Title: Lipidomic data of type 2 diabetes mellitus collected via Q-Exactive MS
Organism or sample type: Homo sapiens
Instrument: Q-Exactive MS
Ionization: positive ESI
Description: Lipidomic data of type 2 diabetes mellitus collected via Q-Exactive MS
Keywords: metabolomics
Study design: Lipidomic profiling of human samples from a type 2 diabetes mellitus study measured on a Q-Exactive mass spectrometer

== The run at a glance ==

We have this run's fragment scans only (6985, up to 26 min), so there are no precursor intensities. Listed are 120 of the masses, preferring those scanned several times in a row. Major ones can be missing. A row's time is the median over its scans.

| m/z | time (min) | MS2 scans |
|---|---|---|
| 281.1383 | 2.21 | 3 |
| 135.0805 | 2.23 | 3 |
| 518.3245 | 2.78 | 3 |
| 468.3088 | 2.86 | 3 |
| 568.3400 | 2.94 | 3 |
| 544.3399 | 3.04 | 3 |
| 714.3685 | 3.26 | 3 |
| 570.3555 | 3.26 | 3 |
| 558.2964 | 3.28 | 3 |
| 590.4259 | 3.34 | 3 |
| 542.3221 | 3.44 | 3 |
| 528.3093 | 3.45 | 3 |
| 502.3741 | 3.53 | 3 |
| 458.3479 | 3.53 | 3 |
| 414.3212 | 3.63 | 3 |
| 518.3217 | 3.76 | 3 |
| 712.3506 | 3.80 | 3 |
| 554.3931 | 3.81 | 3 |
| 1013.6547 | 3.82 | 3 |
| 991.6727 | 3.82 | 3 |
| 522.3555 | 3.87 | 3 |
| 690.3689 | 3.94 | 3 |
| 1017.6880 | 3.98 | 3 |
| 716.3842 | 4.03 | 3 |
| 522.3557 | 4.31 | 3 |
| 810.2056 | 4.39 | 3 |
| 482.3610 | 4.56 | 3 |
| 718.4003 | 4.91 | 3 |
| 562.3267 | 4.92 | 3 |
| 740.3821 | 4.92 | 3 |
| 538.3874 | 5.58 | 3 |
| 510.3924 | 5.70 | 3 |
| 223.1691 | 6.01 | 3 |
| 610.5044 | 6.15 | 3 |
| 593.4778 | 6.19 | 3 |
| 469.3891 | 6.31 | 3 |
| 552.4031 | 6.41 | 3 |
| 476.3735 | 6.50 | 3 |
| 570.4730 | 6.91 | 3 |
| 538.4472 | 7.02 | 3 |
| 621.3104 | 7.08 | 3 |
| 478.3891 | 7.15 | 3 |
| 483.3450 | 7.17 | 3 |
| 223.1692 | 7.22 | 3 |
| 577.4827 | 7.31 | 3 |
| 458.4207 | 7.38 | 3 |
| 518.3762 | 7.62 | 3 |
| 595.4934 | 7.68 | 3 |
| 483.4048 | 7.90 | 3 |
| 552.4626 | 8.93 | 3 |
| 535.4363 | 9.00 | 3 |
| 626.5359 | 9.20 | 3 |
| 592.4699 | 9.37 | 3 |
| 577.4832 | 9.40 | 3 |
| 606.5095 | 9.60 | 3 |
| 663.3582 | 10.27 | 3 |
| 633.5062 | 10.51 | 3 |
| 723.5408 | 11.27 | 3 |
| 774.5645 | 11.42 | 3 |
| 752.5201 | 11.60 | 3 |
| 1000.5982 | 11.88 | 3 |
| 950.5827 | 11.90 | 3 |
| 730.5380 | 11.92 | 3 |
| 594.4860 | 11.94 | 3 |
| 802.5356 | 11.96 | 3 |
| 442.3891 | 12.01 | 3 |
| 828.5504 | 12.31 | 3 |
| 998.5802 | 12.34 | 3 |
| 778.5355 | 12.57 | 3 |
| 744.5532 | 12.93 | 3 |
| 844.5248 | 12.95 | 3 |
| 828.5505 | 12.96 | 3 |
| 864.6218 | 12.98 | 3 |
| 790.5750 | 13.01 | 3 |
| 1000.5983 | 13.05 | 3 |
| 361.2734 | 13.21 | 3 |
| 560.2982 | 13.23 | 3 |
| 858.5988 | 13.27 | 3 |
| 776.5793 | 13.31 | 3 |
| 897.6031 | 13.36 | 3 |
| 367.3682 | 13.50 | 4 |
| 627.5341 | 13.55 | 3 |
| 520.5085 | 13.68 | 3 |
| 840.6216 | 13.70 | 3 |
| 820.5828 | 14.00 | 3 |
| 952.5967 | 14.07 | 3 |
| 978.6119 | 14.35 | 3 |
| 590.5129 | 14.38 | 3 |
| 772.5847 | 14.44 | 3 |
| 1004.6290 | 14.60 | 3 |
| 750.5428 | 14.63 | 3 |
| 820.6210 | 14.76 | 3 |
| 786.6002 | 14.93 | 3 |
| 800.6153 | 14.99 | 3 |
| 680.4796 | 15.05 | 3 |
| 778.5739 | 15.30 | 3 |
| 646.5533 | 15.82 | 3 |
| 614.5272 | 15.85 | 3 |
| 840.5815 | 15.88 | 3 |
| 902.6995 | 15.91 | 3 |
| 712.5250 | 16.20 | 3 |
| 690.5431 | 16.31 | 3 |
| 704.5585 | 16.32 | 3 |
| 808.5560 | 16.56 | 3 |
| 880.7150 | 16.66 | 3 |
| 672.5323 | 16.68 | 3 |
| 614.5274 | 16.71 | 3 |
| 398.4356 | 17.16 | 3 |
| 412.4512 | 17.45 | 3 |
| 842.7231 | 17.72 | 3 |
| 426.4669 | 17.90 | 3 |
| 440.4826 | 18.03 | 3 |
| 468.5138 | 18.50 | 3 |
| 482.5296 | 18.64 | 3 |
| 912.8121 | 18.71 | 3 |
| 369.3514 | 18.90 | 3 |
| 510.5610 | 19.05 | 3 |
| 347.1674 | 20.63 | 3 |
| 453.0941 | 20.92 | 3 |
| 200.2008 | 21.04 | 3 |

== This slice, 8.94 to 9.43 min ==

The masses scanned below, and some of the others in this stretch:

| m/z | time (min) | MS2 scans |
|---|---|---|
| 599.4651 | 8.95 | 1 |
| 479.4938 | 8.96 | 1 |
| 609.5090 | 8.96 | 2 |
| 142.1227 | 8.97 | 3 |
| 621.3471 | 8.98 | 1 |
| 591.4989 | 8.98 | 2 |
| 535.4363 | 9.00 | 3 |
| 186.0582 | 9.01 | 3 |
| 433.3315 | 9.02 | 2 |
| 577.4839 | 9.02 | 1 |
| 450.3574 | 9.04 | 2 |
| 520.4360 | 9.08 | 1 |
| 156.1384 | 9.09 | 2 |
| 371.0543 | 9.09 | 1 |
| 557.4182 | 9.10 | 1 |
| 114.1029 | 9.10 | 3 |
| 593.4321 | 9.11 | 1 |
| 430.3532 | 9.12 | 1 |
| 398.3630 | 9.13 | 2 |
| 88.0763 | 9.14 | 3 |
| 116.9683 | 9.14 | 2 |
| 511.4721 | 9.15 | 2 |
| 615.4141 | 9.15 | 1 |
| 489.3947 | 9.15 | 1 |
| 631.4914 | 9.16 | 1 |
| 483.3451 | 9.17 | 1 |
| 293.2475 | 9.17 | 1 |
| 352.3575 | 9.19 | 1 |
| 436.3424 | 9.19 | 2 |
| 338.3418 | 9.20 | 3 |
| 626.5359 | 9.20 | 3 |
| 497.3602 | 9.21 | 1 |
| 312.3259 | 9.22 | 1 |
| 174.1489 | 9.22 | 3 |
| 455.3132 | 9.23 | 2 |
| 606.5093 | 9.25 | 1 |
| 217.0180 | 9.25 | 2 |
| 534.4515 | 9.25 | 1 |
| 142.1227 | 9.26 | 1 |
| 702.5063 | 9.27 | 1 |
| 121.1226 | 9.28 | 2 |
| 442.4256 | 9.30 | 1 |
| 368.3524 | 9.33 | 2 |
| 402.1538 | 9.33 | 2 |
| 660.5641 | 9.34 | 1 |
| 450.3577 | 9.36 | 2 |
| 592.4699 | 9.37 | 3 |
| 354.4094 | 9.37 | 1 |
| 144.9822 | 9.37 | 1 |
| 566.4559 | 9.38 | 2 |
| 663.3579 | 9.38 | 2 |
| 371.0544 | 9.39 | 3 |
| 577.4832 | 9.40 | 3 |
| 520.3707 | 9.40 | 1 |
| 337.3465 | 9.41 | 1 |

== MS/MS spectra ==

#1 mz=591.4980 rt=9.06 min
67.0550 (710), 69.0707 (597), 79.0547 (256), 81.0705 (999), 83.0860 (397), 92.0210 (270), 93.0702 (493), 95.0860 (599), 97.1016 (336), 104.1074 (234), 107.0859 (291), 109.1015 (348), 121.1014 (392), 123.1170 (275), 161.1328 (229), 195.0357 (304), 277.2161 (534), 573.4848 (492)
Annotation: Best ion formula, uncertain: C37H67O5+. Another ion of the same compound would help confirm this.
Peaks: m/z 67.0550 C5H7+; m/z 69.0707 C5H9+; m/z 79.0547 C6H7+; m/z 81.0705 C6H9+; m/z 83.0860 C6H11+; m/z 93.0702 C7H9+; m/z 95.0860 C7H11+; m/z 97.1016 C7H13+; m/z 107.0859 C8H11+; m/z 109.1015 C8H13+; m/z 121.1014 C9H13+; m/z 123.1170 C9H15+; m/z 161.1328 C12H17+

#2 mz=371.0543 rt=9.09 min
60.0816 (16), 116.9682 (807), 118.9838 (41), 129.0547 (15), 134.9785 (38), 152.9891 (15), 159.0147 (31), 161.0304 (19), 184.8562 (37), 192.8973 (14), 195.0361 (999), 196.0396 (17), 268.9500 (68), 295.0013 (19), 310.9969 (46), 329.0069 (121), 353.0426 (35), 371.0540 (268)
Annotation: Reads as metal adduct ion.

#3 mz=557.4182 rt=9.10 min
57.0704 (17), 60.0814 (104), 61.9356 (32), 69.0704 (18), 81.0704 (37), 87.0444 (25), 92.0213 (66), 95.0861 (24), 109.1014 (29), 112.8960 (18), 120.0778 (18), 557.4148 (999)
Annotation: By mass alone: 109.1014 C8H13+, 95.0861 C7H11+, 87.0444 C4H7O2+, 81.0704 C6H9+, 69.0704 C5H9+, 60.0814 C3H10N+, 57.0704 C4H9+.

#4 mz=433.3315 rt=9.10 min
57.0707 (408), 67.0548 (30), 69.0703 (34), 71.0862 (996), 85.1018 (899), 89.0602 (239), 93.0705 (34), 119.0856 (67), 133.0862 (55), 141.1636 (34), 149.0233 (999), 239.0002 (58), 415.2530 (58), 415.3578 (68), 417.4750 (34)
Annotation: C27H45O4+; most likely C27H44O4 as [M+H]+. No structure assigned.
Ranked candidates for C27H44O4 [M+H]+: 14% CC(C)CCCCCCCOC(=O)c1ccccc1C(=O)OCCCCCCC(C)C; 9% 2-O-decyl 1-O-nonyl benzene-1,2-dicarboxylate, CCCCCCCCCCOC(=O)c1ccccc1C(=O)OCCCCCCCCC; 77% something else
Peaks: m/z 57.0707 C4H9+; m/z 71.0862 C5H11+; m/z 85.1018 C6H13+; m/z 119.0856 C9H11+; m/z 149.0233 C8H5O3+

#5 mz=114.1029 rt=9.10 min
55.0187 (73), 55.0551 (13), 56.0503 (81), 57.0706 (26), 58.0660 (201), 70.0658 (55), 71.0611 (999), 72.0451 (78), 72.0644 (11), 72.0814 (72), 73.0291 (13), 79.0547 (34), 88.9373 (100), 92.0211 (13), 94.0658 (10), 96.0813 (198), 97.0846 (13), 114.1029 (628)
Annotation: C5H12N3+; most likely C5H11N3 as [M+H]+. No structure assigned.
Peaks: m/z 56.0503 C3H6N+ loss of C2H6N2; m/z 58.0660 C3H8N+ loss of C2H4N2; m/z 70.0658 C4H8N+ loss of CH4N2; m/z 71.0611 C3H7N2+ loss of C2H5N; m/z 72.0814 C4H10N+ loss of CH2N2; m/z 114.1029 precursor

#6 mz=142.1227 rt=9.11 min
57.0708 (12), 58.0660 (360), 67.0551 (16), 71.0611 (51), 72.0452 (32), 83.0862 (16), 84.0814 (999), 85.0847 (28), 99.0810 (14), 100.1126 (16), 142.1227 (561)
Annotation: C8H16NO+; most likely C8H15NO as [M+H]+. No structure assigned.
Peaks: m/z 58.0660 C3H8N+ loss of C5H8O; m/z 84.0814 C5H10N+ loss of C3H6O; m/z 142.1227 precursor

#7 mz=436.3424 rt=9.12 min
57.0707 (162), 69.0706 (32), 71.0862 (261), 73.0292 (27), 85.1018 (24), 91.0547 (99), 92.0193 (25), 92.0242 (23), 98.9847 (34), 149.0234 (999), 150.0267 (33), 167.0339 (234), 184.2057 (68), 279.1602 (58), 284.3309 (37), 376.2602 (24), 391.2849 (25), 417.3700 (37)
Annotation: C26H46NO4+; most likely C26H42O4 as [M+NH4]+. No structure assigned. Class: Benzene and substituted derivatives.
Ranked candidates for C26H42O4 [M+NH4]+: 11% Dinonyl phthalate, CCCCCCCCCOC(=O)c1ccccc1C(=O)OCCCCCCCCC; 5% Octyl decyl phthalate, CCCCCCCCCCOC(=O)c1ccccc1C(=O)OCCCCCCCC; 4% 1-O-heptyl 2-O-undecyl benzene-1,2-dicarboxylate, CCCCCCCCCCCOC(=O)c1ccccc1C(=O)OCCCCCCC; 3% bis(2-ethylheptyl) benzene-1,2-dicarboxylate, CCCCCC(CC)COC(=O)c1ccccc1C(=O)OCC(CC)CCCCC; 77% something else
Peaks: m/z 57.0707 C4H9+; m/z 71.0862 C5H11+; m/z 91.0547 C7H7+; m/z 149.0234 C8H5O3+; m/z 167.0339 C8H7O4+; m/z 184.2057 C12H26N+; m/z 279.1602 C16H23O4+

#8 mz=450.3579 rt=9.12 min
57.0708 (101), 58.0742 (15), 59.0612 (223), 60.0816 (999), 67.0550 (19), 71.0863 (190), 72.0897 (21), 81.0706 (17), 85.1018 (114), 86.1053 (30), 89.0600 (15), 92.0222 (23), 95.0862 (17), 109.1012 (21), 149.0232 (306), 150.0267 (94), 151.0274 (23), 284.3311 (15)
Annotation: Best ion formula, uncertain: C27H48NO4+. Another ion of the same compound would help confirm this.
Peaks: m/z 57.0708 C4H9+; m/z 71.0863 C5H11+; m/z 85.1018 C6H13+; m/z 149.0232 C8H5O3+

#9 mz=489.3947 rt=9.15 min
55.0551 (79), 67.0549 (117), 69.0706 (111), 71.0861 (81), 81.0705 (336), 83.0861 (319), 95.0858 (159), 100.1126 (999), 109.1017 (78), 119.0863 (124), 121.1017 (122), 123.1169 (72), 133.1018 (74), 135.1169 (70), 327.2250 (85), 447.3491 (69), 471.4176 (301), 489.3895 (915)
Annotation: By mass alone: 135.1169 C10H15+, 133.1018 C10H13+, 123.1169 C9H15+, 121.1017 C9H13+, 119.0863 C9H11+, 109.1017 C8H13+, 100.1126 C6H14N+, 95.0858 C7H11+, 83.0861 C6H11+, 81.0705 C6H9+, 71.0861 C5H11+, 69.0706 C5H9+, 67.0549 C5H7+.

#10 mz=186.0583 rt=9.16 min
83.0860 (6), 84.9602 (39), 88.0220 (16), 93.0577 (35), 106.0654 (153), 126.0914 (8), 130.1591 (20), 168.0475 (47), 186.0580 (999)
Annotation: Best ion formula, uncertain: C8H12NO2S+.
Peaks: m/z 83.0860 C6H11+; m/z 88.0220 C3H6NS+ loss of C5H6O2; m/z 93.0577 C6H7N+•; m/z 106.0654 C7H8N+ loss of CH4O2S; m/z 126.0914 C7H12NO+ loss of COS; m/z 168.0475 C8H10NOS+ loss of H2O; m/z 186.0580 precursor

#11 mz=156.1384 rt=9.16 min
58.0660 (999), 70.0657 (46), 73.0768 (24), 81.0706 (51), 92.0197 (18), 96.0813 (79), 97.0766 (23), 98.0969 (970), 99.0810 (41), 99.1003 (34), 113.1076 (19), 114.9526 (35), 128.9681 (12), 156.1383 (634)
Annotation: [M+H]+ of C9H17NO; best candidate, uncertain: Triacetonamine, CC1(C)CC(=O)CC(C)(C)N1.
Ranked candidates for C9H17NO [M+H]+: 66% Triacetonamine, CC1(C)CC(=O)CC(C)(C)N1; 34% something else
Peaks: m/z 58.0660 C3H8N+ loss of C6H10O; m/z 70.0657 C4H8N+ loss of C5H10O; m/z 81.0706 C6H9+ loss of C3H9NO; m/z 96.0813 C6H10N+ loss of C3H8O; m/z 98.0969 C6H12N+ loss of C3H6O; m/z 99.0810 C6H11O+ loss of C3H7N; m/z 156.1383 precursor

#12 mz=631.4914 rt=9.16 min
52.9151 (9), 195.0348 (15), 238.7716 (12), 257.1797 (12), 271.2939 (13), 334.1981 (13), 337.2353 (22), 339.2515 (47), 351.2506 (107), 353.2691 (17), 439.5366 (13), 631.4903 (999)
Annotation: C37H68NaO6+; most likely C37H68O6 as [M+Na]+. No structure assigned. Another ion of the same compound would help confirm this.
Peaks: m/z 337.2353 C18H34NaO4+; m/z 339.2515 C18H36NaO4+; m/z 351.2506 C19H36NaO4+; m/z 353.2691 C21H37O4+; m/z 631.4903 precursor

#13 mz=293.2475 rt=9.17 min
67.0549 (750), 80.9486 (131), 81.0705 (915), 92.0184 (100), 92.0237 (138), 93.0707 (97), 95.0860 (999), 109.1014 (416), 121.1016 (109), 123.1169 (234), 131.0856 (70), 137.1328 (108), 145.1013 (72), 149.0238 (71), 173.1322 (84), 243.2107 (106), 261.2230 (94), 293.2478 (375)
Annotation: Probably FA 18:3 methyl ester, C19H32O2, as [M+H]+.
Peaks: m/z 67.0549 C5H7+; m/z 81.0705 C6H9+; m/z 93.0707 C7H9+; m/z 95.0860 C7H11+; m/z 109.1014 C8H13+; m/z 121.1016 C9H13+; m/z 123.1169 C9H15+; m/z 131.0856 C10H11+; m/z 137.1328 C10H17+; m/z 145.1013 C11H13+; m/z 243.2107 C18H27+; m/z 261.2230 C18H29O+ loss of CH4O; m/z 293.2478 precursor

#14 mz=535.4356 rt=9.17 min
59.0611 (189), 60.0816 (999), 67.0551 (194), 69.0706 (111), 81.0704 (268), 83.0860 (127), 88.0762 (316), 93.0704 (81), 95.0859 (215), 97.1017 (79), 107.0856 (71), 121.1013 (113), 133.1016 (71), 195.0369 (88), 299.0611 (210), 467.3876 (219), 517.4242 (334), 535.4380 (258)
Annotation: By mass alone: 133.1016 C10H13+, 121.1013 C9H13+, 107.0856 C8H11+, 97.1017 C7H13+, 95.0859 C7H11+, 93.0704 C7H9+, 88.0762 C4H10NO+, 83.0860 C6H11+, 81.0704 C6H9+, 69.0706 C5H9+.

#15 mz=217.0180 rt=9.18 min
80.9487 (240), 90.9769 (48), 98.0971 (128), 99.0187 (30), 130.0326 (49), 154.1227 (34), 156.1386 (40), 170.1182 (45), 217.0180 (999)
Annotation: Reads as inorganic or metal-containing ion. A better scan would help confirm this.

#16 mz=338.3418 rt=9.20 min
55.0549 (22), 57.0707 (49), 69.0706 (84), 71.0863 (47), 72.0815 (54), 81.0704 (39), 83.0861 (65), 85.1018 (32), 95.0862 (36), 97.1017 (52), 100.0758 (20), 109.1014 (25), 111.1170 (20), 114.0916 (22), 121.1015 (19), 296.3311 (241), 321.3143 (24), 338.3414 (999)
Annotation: C22H44NO+; most likely C22H43NO as [M+H]+. No structure assigned.
Peaks: m/z 55.0549 C4H7+; m/z 57.0707 C4H9+; m/z 69.0706 C5H9+; m/z 71.0863 C5H11+; m/z 72.0815 C4H10N+; m/z 81.0704 C6H9+; m/z 83.0861 C6H11+; m/z 85.1018 C6H13+; m/z 95.0862 C7H11+; m/z 97.1017 C7H13+; m/z 100.0758 C5H10NO+; m/z 109.1014 C8H13+; m/z 111.1170 C8H15+; m/z 114.0916 C6H12NO+; m/z 121.1015 C9H13+; m/z 338.3414 precursor

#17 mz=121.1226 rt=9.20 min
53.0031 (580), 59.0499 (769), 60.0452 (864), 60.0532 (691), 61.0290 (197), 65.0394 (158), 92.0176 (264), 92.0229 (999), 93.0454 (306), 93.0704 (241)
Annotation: Not annotated.

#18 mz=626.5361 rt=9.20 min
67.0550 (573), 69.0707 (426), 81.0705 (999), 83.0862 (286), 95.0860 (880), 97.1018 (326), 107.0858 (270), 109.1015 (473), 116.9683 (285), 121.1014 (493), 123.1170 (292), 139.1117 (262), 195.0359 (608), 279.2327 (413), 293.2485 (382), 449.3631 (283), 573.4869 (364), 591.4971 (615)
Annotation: Elutes with scan 12, and the two masses fit one molecule, C37H68O6, as [M+Na]+ there and [M+NH4]+ here. So this ion is probably C37H72NO6+.
Peaks: m/z 67.0550 C5H7+; m/z 69.0707 C5H9+; m/z 81.0705 C6H9+; m/z 83.0862 C6H11+; m/z 95.0860 C7H11+; m/z 97.1018 C7H13+; m/z 107.0858 C8H11+; m/z 109.1015 C8H13+; m/z 121.1014 C9H13+; m/z 123.1170 C9H15+; m/z 139.1117 C9H15O+; m/z 279.2327 C18H31O2+; m/z 293.2485 C19H33O2+

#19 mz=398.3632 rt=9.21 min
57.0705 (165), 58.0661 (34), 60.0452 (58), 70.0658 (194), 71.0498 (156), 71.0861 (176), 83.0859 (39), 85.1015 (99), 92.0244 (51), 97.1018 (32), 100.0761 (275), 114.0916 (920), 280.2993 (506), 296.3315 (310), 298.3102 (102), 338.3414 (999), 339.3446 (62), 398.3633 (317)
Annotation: C24H48NO3+; most likely C24H47NO3 as [M+H]+. No structure assigned.
Peaks: m/z 57.0705 C4H9+; m/z 60.0452 C2H6NO+; m/z 70.0658 C4H8N+; m/z 71.0498 C4H7O+; m/z 71.0861 C5H11+; m/z 85.1015 C6H13+; m/z 100.0761 C5H10NO+; m/z 114.0916 C6H12NO+; m/z 296.3315 C20H42N+; m/z 398.3633 precursor

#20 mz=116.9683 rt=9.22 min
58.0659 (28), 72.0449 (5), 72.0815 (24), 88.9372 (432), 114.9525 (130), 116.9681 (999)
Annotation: Reads as inorganic or metal-containing ion.

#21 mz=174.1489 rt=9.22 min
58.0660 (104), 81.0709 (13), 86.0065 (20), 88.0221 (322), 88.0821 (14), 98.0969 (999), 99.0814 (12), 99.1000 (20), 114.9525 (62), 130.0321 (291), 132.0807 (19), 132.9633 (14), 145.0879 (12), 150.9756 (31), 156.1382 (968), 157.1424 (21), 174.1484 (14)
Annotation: Composition C9H20NO2+; not identified further.
Peaks: m/z 58.0660 C3H8N+; m/z 98.0969 C6H12N+ loss of C3H8O2; m/z 156.1382 C9H18NO+ loss of H2O; m/z 174.1484 precursor

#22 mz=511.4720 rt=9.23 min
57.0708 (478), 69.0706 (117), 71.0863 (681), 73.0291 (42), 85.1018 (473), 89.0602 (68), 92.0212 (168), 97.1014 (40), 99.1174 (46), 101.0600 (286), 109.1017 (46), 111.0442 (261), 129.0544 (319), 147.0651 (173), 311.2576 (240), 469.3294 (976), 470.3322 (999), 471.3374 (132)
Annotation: Composition C32H63O4+; not identified further. Class: Fatty Acyls.
Peaks: m/z 57.0708 C4H9+; m/z 69.0706 C5H9+; m/z 71.0863 C5H11+; m/z 73.0291 C3H5O2+; m/z 85.1018 C6H13+; m/z 99.1174 C7H15+; m/z 101.0600 C5H9O2+; m/z 109.1017 C8H13+; m/z 111.0442 C6H7O2+; m/z 129.0544 C6H9O3+; m/z 147.0651 C6H11O4+

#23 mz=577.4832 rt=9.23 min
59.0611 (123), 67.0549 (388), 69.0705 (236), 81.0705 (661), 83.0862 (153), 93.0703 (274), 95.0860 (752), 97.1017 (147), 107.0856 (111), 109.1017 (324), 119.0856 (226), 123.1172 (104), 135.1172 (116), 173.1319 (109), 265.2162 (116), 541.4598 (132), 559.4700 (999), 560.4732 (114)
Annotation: Best ion formula, uncertain: C36H65O5+. A better scan would help confirm this.
Peaks: m/z 67.0549 C5H7+; m/z 69.0705 C5H9+; m/z 81.0705 C6H9+; m/z 83.0862 C6H11+; m/z 93.0703 C7H9+; m/z 95.0860 C7H11+; m/z 97.1017 C7H13+; m/z 107.0856 C8H11+; m/z 109.1017 C8H13+; m/z 119.0856 C9H11+; m/z 123.1172 C9H15+; m/z 135.1172 C10H15+; m/z 265.2162 C17H29O2+

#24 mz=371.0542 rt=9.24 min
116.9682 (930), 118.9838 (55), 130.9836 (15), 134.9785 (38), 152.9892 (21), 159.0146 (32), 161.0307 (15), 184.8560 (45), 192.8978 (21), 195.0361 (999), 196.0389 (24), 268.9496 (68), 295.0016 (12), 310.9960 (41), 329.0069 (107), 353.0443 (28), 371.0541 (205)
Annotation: Reads as metal adduct ion.

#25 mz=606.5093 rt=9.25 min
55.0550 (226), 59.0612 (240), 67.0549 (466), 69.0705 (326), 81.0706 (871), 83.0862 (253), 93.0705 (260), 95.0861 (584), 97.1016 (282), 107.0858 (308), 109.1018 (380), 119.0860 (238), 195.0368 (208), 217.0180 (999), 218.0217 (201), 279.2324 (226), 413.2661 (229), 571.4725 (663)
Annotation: Best ion formula, uncertain: C37H68NO5+.
Peaks: m/z 55.0550 C4H7+; m/z 67.0549 C5H7+; m/z 69.0705 C5H9+; m/z 81.0706 C6H9+; m/z 83.0862 C6H11+; m/z 93.0705 C7H9+; m/z 95.0861 C7H11+; m/z 97.1016 C7H13+; m/z 107.0858 C8H11+; m/z 109.1018 C8H13+; m/z 119.0860 C9H11+; m/z 279.2324 C18H31O2+; m/z 571.4725 C37H63O4+ loss of H2O + NH3

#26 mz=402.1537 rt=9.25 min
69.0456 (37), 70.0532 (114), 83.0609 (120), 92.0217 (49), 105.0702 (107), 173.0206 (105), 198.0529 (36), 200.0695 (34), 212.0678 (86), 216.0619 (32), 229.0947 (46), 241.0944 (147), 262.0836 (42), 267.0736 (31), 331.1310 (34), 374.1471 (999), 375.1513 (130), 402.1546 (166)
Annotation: By mass alone: 105.0702 C8H9+, 83.0609 C4H7N2+.

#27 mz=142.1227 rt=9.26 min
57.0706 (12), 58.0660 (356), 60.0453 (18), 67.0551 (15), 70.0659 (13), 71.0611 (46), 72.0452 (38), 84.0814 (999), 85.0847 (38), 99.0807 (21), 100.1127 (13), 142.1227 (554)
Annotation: C8H16NO+; most likely C8H15NO as [M+H]+. No structure assigned.
Peaks: m/z 58.0660 C3H8N+ loss of C5H8O; m/z 84.0814 C5H10N+ loss of C3H6O; m/z 142.1227 precursor

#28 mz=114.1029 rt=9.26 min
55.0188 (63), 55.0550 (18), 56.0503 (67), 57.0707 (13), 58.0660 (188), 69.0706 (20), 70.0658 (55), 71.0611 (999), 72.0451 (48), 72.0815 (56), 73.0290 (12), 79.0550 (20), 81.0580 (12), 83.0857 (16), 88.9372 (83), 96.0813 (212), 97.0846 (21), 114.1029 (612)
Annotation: C5H12N3+; most likely C5H11N3 as [M+H]+. No structure assigned.
Peaks: m/z 56.0503 C3H6N+ loss of C2H6N2; m/z 58.0660 C3H8N+ loss of C2H4N2; m/z 70.0658 C4H8N+ loss of CH4N2; m/z 71.0611 C3H7N2+ loss of C2H5N; m/z 72.0815 C4H10N+ loss of CH2N2; m/z 114.1029 precursor

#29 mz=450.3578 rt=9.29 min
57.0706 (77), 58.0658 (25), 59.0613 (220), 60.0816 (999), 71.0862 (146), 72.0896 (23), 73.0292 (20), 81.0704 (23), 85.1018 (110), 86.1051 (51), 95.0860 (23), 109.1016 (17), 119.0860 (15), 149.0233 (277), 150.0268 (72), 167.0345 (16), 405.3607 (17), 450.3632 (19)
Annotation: Best ion formula, uncertain: C27H48NO4+. Another ion of the same compound would help confirm this.
Peaks: m/z 57.0706 C4H9+; m/z 71.0862 C5H11+; m/z 85.1018 C6H13+; m/z 149.0233 C8H5O3+; m/z 450.3632 precursor

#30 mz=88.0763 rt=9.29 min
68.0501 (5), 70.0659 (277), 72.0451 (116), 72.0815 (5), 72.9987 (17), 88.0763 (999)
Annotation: C4H10NO+; most likely C4H9NO as [M+H]+. No structure assigned.
Peaks: m/z 70.0659 C4H8N+ loss of H2O; m/z 72.0451 C3H6NO+ loss of CH4; m/z 88.0763 precursor

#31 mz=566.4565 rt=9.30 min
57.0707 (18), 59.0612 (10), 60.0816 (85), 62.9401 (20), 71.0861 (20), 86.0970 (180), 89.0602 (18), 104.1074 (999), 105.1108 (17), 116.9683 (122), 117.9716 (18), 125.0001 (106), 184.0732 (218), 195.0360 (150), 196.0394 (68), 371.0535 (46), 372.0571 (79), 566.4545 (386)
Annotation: Probably LPC O-22:0, C30H64NO6P, as [M+H]+.
Peaks: m/z 60.0816 C3H10N+; m/z 86.0970 C5H12N+; m/z 104.1074 C5H14NO+; m/z 125.0001 C2H6O4P+; m/z 184.0732 C5H15NO4P+; m/z 566.4545 precursor

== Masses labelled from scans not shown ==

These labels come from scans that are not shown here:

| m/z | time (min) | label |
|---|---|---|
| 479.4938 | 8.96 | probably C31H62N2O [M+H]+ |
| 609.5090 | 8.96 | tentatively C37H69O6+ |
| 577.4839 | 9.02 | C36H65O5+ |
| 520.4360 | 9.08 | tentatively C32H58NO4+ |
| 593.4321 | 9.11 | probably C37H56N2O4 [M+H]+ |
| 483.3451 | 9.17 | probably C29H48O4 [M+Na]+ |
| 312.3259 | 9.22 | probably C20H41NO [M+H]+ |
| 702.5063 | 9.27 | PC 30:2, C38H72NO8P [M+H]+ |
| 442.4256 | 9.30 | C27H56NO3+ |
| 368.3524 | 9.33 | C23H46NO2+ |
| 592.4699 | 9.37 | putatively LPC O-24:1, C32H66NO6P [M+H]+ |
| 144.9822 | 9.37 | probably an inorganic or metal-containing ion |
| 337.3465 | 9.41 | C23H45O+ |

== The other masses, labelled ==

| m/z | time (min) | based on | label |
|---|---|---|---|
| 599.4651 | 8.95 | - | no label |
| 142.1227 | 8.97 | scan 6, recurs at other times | probably C8H15NO [M+H]+ (perhaps background, or a peak's tail) |
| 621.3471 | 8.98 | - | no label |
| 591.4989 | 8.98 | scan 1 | tentatively C37H67O5+ |
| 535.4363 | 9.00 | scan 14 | no label |
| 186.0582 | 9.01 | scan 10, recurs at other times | tentatively C8H12NO2S+ (perhaps background, or a peak's tail) |
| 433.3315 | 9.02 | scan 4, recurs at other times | probably C27H44O4 [M+H]+ (perhaps background, or a peak's tail) |
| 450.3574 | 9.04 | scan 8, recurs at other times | tentatively C27H48NO4+ (perhaps background, or a peak's tail) |
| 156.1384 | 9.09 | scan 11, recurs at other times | tentatively Triacetonamine, C9H17NO [M+H]+, usually a lab contaminant (perhaps background, or a peak's tail) |
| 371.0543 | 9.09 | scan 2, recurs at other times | probably a metal adduct ion (perhaps background, or a peak's tail) |
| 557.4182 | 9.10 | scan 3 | no label |
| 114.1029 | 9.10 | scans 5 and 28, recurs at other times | probably C5H11N3 [M+H]+ (perhaps background, or a peak's tail) |
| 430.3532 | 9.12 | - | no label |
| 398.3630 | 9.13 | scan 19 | probably C24H47NO3 [M+H]+ |
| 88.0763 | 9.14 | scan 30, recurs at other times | probably C4H9NO [M+H]+ (perhaps background, or a peak's tail) |
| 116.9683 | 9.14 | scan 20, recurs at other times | probably an inorganic or metal-containing ion (perhaps background, or a peak's tail) |
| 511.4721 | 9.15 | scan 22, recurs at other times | C32H63O4+ (perhaps background, or a peak's tail) |
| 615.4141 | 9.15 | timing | probably [M+Na]+ of the molecule that gives 593.4321 (C37H56N2O4) |
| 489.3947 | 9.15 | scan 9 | no label |
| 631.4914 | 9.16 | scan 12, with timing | probably [M+Na]+ of the molecule that gives 626.5359 (C37H68O6) |
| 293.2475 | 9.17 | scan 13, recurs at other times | likely FA 18:3 methyl ester, C19H32O2 [M+H]+ (perhaps background, or a peak's tail) |
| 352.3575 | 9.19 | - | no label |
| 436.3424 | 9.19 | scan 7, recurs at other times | probably C26H42O4 [M+NH4]+ (perhaps background, or a peak's tail) |
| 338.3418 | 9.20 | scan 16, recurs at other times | probably C22H43NO [M+H]+ (perhaps background, or a peak's tail) |
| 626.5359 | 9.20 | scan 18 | probably C37H68O6 [M+NH4]+ |
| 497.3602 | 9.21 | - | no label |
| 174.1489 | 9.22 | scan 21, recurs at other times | C9H20NO2+ (perhaps background, or a peak's tail) |
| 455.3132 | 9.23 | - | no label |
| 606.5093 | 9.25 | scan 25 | tentatively C37H68NO5+ |
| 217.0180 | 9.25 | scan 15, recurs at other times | probably an inorganic or metal-containing ion (perhaps background, or a peak's tail) |
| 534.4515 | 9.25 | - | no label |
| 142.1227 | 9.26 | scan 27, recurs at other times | probably C8H15NO [M+H]+ (perhaps background, or a peak's tail) |
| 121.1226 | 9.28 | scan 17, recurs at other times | no label (perhaps background, or a peak's tail) |
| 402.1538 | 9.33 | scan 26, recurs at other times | no label (perhaps background, or a peak's tail) |
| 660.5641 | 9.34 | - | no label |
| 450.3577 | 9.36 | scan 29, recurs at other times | tentatively C27H48NO4+ (perhaps background, or a peak's tail) |
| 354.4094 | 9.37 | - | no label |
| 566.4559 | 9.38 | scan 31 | likely LPC O-22:0, C30H64NO6P [M+H]+ |
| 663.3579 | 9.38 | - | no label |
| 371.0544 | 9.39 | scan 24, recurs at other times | probably a metal adduct ion (perhaps background, or a peak's tail) |
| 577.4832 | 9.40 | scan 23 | tentatively C36H65O5+ |
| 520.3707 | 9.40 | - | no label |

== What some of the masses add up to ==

- At 9.11 min, 2 masses probably come from one molecule, C37H56N2O4: 593.4321 [M+H]+ and 615.4141 [M+Na]+.
- At 9.20 min, 2 masses probably come from one molecule, C37H68O6: 626.5359 [M+NH4]+ and 631.4914 [M+Na]+.